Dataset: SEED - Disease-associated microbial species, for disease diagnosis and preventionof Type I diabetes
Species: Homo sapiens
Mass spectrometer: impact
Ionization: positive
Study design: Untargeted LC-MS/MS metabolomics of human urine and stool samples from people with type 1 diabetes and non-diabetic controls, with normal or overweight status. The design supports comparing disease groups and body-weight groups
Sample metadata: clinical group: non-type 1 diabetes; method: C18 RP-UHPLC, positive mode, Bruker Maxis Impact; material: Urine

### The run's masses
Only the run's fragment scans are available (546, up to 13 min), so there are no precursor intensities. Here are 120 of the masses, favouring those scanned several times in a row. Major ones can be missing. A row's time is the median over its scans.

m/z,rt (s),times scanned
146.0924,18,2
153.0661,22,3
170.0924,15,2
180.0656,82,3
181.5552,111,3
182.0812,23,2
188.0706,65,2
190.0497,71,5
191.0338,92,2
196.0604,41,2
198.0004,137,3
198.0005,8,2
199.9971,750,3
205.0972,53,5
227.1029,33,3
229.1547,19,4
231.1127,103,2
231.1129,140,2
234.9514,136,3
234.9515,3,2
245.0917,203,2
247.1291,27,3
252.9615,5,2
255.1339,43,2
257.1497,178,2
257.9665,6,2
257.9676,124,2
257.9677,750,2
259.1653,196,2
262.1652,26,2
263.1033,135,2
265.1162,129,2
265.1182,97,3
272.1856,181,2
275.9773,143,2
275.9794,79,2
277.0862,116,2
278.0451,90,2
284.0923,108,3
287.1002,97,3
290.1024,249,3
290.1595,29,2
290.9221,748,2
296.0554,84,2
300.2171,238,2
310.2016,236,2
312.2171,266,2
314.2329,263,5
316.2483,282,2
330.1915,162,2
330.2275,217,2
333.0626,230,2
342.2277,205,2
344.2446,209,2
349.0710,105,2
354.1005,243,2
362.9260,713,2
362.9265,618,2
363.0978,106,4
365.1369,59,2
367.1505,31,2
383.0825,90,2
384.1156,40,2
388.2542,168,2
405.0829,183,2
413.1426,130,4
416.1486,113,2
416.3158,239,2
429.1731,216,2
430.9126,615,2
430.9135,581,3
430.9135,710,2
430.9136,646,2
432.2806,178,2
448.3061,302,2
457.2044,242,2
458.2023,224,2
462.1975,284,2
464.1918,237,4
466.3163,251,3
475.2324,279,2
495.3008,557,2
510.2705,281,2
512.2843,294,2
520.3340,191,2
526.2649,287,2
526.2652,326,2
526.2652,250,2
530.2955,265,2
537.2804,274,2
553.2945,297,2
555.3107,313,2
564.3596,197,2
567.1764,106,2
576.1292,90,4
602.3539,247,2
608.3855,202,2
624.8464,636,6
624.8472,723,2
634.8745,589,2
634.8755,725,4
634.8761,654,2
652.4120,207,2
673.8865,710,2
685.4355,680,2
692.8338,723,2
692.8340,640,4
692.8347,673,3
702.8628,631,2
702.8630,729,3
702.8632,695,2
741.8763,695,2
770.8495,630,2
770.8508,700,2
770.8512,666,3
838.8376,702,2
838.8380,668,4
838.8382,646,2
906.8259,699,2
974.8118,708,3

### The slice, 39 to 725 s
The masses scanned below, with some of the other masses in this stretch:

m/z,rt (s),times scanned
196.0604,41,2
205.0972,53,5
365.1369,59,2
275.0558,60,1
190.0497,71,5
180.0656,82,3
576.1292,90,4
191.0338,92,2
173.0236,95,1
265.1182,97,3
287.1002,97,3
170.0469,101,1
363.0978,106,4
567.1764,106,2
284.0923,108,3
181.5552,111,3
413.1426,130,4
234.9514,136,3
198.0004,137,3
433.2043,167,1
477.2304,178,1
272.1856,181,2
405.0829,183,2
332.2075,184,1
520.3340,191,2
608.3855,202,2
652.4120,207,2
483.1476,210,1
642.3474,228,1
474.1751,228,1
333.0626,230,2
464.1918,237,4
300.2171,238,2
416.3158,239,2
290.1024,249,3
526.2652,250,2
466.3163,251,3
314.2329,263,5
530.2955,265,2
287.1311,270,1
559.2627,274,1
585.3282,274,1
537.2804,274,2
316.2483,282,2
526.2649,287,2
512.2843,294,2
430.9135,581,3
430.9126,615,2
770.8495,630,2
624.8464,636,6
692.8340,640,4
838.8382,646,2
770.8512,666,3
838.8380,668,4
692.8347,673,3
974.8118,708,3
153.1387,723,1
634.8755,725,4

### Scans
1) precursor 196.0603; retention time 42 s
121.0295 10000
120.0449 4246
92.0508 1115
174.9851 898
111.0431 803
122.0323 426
Likely formula C9H9NO4 ([M+H]+, ion C9H10NO4+). A better scan would help confirm this.
Possible structures for C9H9NO4 [M+H]+ (probability):
- 0.09 4-Hydroxyhippuric acid, O=C(O)CNC(=O)c1ccc(O)cc1
- 0.08 salamidacetic acid, NC(=O)c1ccccc1OCC(=O)O
- 0.05 m-Hydroxyhippuric acid, O=C(O)CNC(=O)c1cccc(O)c1
- 0.78 none of these
Peak formulas, by exact mass:
- 111.0431: C6H7O2+ (C3H3NO2 lost)
- 120.0449: C7H6NO+ (C2H4O3 lost)
- 121.0295: C7H5O2+ (C2H5NO2 lost)

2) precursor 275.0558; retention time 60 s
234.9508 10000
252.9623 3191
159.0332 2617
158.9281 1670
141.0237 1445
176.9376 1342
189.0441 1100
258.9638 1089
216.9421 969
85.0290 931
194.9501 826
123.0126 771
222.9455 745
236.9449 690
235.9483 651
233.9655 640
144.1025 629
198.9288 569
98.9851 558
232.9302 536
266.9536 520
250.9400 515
Reads as inorganic or metal-containing ion.

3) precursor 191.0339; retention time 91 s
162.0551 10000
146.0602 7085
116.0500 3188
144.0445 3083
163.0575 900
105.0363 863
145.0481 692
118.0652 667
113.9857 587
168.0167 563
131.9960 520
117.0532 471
Composition C10H7O4+; not identified further. Another ion of the same compound would help confirm this. Much of the strong signal is not assigned to this ion.

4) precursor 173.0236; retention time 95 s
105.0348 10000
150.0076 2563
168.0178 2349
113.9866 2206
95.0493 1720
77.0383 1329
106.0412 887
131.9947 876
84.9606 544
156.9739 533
Tentative composition C10H5O3+. Another ion of the same compound would help confirm this.

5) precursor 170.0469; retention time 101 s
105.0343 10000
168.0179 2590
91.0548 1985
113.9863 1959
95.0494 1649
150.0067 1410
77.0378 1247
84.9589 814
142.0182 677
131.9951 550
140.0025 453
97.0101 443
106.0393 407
Fragments with one fitting formula: 95.0494 C6H7O+, 91.0548 C7H7+, 77.0378 C6H5+. Commonly read as 91.0548 (benzyl or tropylium), though other structures fit.

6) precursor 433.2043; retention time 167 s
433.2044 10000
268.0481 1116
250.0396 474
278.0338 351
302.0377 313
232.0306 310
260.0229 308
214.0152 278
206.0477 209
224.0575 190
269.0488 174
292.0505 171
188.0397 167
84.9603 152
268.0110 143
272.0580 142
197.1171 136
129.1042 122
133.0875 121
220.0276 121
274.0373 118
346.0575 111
Tentative composition C18H34NaO10+. Another ion of the same compound would help confirm this.

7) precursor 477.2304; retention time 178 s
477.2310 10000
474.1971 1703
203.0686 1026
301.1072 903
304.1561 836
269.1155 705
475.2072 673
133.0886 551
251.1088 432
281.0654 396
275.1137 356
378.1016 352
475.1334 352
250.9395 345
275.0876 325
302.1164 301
Tentative composition C20H38NaO11+. Another ion of the same compound would help confirm this.

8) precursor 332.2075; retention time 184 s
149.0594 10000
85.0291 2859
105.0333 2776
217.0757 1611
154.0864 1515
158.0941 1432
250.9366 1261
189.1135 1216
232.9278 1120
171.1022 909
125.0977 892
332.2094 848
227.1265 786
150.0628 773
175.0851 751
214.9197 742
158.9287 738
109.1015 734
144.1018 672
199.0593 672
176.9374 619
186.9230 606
Tentatively the lipid CAR 9:1;O2 (C16H29NO6, [M+H]+). A better scan would help confirm this.
Peak formulas, by exact mass:
- 85.0291: C4H5O2+
- 105.0333: C7H5O+
- 109.1015: C8H13+
- 144.1018: C7H14NO2+
- 149.0594: C9H9O2+
- 154.0864: C8H12NO2+
- 171.1022: C9H15O3+
- 332.2094: C16H30NO6+ precursor

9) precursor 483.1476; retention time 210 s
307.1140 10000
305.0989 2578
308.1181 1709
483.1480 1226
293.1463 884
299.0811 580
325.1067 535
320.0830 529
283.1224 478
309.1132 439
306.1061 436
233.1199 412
Tentative composition C20H28NaO12+.
Peak formulas, by exact mass:
- 305.0989: C14H18NaO6+
- 307.1140: C14H20NaO6+
- 309.1132: C19H17O4+
- 483.1480: C20H28NaO12+ precursor

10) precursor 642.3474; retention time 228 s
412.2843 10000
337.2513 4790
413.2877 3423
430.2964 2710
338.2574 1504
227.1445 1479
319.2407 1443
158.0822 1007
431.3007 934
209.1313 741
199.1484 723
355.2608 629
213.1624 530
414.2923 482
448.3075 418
Tentatively CC(CCC(=O)NCC(=O)O)C1CCC2C3C(O)CC4CC(OC5OC(C(=O)O)C(O)C(O)C5O)CCC4(C)C3CC(O)C12C or a related isomer (C32H51NO12, [M+H]+). Likely class: Steroids and steroid derivatives.
Possible structures for C32H51NO12 [M+H]+ (probability):
- 0.18 CC(CCC(=O)NCC(=O)O)C1CCC2C3C(O)CC4CC(OC5OC(C(=O)O)C(O)C(O)C5O)CCC4(C)C3CC(O)C12C
- 0.04 CC(CCC(=O)NCC(=O)O)C1CCC2C3CCC4CC(OC5OC(C(=O)O)C(O)C(O)C5O)CC(O)C4(C)C3CC(O)C12C
- 0.03 CC(CCC(=O)NCC(=O)O)C1CCC2C3C(O)CC4CC(O)CCC4(C)C3CC(OC3OC(C(=O)O)C(O)C(O)C3O)C12C (in silico)
- 0.75 none of these
Peak formulas, by exact mass:
- 158.0822: C7H12NO3+
- 199.1484: C15H19+
- 227.1445: C16H19O+
- 319.2407: C24H31+
- 337.2513: C24H33O+
- 412.2843: C26H38NO3+
- 430.2964: C26H40NO4+
- 448.3075: C26H42NO5+

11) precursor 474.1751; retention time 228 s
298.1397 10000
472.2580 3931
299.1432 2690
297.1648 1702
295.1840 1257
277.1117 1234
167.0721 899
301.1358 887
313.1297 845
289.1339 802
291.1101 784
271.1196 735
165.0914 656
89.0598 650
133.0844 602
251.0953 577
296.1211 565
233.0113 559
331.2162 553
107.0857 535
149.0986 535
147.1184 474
Tentative composition C22H29NNaO9+. Another ion of the same compound would help confirm this.

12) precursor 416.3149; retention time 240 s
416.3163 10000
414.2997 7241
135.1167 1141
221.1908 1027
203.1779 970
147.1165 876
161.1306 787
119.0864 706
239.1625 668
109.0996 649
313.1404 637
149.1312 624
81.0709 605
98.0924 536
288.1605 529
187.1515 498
Tentative composition C26H42NO3+.

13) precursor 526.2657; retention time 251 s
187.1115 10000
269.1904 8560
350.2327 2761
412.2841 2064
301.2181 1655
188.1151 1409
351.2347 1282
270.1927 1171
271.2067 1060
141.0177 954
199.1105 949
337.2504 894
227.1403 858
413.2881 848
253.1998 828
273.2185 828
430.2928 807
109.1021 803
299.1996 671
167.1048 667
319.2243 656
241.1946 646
Losses from the precursor: C6H8O6 to 350.2327. Fragments with one fitting formula: 109.1021 C8H13+.

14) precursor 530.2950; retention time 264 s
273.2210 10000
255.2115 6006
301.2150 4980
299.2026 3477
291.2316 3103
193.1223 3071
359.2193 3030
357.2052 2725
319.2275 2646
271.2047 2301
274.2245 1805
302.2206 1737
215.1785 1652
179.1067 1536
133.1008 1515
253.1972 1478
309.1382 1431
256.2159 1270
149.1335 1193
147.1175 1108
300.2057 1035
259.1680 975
Likely formula C26H40O10 ([M+NH4]+, ion C26H44NO10+). A better scan would help confirm this.
Peak formulas, by exact mass:
- 133.1008: C10H13+
- 147.1175: C11H15+
- 149.1335: C11H17+
- 179.1067: C11H15O2+
- 193.1223: C12H17O2+
- 215.1785: C16H23+
- 255.2115: C19H27+
- 259.1680: C17H23O2+
- 271.2047: C19H27O+
- 273.2210: C19H29O+
- 291.2316: C19H31O2+
- 301.2150: C20H29O2+
- 319.2275: C20H31O3+

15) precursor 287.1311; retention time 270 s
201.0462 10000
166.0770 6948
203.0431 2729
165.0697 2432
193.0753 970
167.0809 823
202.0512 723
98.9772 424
Likely 1-[(4-Chlorophenyl)phenylmethyl]piperazine, Clc1ccc(C(c2ccccc2)N2CCNCC2)cc1 (C17H19ClN2, [M+H]+).
Possible structures for C17H19ClN2 [M+H]+ (probability):
- 0.86 1-[(4-Chlorophenyl)phenylmethyl]piperazine, Clc1ccc(C(c2ccccc2)N2CCNCC2)cc1
- 0.14 none of these
Peak formulas, by exact mass:
- 165.0697: C13H9+
- 166.0770: C13H10+•
- 201.0462: C13H10Cl+ from *C(c1ccccc1)c1ccc(Cl)cc1

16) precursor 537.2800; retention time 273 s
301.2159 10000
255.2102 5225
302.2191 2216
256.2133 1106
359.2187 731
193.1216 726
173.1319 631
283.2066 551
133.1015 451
Fragments with one fitting formula: 173.1319 C13H17+. Ranked ion formulas (unconfirmed): C27H41N2O9+, score 0.26.

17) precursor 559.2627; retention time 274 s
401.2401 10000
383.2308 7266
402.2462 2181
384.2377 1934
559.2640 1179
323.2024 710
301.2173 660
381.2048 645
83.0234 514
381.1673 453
Losses from the precursor: C6H8O6 to 383.2308. Fragments with one fitting formula: 83.0234 C3H3N2O+.

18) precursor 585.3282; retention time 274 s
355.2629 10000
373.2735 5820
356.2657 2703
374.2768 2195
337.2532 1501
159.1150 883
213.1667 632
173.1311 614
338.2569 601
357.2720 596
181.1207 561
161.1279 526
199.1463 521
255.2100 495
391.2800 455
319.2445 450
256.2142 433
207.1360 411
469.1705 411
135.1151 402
Likely formula C30H48O11 ([M+H]+, ion C30H49O11+). Likely class: Steroids and steroid derivatives. A better scan would help confirm this.
Possible structures for C30H48O11 [M+H]+ (probability):
- 0.19 Cholic acid glucuronide, CC(CCC(=O)O)C1CCC2C3C(O)CC4CC(OC5OC(C(=O)O)C(O)C(O)C5O)CCC4(C)C3CC(O)C12C
- 0.14 hyocholate 6-O-(beta-glucuronate), CC(CCC(=O)O)C1CCC2C3C(O)C(OC4OC(C(=O)O)C(O)C(O)C4O)C4CC(O)CCC4(C)C3CCC12C
- 0.06 CC(CCC(=O)O)C1CCC2C3C(OC4OC(C(=O)O)C(O)C(O)C4O)C(O)C4CC(O)CCC4(C)C3CCC12C
- 0.61 none of these
Peak formulas, by exact mass:
- 255.2100: C19H27+
- 355.2629: C24H35O2+
- 373.2735: C24H37O3+

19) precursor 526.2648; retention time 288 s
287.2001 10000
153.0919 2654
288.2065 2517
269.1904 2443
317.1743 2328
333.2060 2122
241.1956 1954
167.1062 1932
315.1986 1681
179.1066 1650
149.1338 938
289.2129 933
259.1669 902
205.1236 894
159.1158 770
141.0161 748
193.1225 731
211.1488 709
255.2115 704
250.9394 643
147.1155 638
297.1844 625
Likely formula C26H36O10 ([M+NH4]+, ion C26H40NO10+).
Peak formulas, by exact mass:
- 153.0919: C9H13O2+
- 167.1062: C10H15O2+
- 179.1066: C11H15O2+
- 193.1225: C12H17O2+
- 211.1488: C16H19+
- 241.1956: C18H25+
- 255.2115: C19H27+
- 269.1904: C19H25O+
- 287.2001: C19H27O2+
- 297.1844: C20H25O2+
- 315.1986: C23H25N+•
- 317.1743: C19H25O4+
- 333.2060: C20H29O4+

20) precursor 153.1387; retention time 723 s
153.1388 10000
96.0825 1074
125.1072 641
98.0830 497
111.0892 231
Composition C9H17N2+; not identified further. A better scan would help confirm this.

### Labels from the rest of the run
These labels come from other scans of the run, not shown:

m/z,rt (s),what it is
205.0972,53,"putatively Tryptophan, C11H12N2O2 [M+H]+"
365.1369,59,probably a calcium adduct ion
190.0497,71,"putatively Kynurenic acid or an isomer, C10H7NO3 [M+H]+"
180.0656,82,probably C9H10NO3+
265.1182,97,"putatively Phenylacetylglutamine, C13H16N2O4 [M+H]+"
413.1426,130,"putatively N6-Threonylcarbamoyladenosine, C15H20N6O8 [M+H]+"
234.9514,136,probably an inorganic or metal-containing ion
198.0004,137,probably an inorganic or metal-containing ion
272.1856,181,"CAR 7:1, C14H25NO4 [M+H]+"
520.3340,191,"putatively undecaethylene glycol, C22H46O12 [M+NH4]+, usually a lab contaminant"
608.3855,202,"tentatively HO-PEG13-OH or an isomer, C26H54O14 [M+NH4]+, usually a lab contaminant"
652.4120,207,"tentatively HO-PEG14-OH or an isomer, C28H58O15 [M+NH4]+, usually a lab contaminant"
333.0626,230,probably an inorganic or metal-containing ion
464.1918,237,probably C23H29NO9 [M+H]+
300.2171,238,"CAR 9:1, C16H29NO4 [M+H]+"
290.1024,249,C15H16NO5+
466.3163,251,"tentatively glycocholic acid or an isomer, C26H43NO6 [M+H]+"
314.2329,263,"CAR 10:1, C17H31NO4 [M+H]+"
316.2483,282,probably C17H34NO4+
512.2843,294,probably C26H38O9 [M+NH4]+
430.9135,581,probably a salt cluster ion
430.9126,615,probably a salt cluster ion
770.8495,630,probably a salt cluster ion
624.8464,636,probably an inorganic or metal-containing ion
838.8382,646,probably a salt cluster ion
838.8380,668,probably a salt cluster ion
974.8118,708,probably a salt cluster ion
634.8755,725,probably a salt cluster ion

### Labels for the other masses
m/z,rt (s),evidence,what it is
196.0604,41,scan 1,probably C9H9NO4 [M+H]+
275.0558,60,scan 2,probably an inorganic or metal-containing ion
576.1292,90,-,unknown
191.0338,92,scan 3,probably C10H7O4+ (the spectrum may be mixed)
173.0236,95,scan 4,tentatively C10H5O3+
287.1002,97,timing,probably [M+Na]+ of the molecule that gives 265.1182 (putatively Phenylacetylglutamine)
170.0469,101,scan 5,unknown
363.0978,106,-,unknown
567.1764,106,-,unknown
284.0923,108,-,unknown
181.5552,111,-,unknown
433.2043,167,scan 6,tentatively C18H34NaO10+
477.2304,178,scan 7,tentatively C20H38NaO11+
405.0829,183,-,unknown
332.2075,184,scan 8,"tentatively CAR 9:1;O2, C16H29NO6 [M+H]+"
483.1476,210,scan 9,tentatively C20H28NaO12+
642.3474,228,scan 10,"tentatively CC(CCC(=O)NCC(=O)O)C1CCC2C3C(O)CC4CC(OC5OC(C(=O)O)C(O)C(O)C5O)CCC4(C)C3CC(O)C12C or an isomer, C32H51NO12 [M+H]+"
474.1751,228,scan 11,tentatively C22H29NNaO9+
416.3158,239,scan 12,tentatively C26H42NO3+
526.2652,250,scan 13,unknown
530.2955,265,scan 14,probably C26H40O10 [M+NH4]+
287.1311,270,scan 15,"likely 1-[(4-Chlorophenyl)phenylmethyl]piperazine, C17H19ClN2 [M+H]+"
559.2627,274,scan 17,unknown
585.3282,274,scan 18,probably C30H48O11 [M+H]+
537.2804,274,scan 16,unknown
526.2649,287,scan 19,probably C26H36O10 [M+NH4]+
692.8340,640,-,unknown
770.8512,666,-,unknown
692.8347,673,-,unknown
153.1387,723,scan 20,probably C9H17N2+

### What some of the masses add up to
- At 97 s, 2 masses probably come from one molecule, putatively Phenylacetylglutamine (C13H16N2O4): 265.1182 [M+H]+ and 287.1002 [M+Na]+.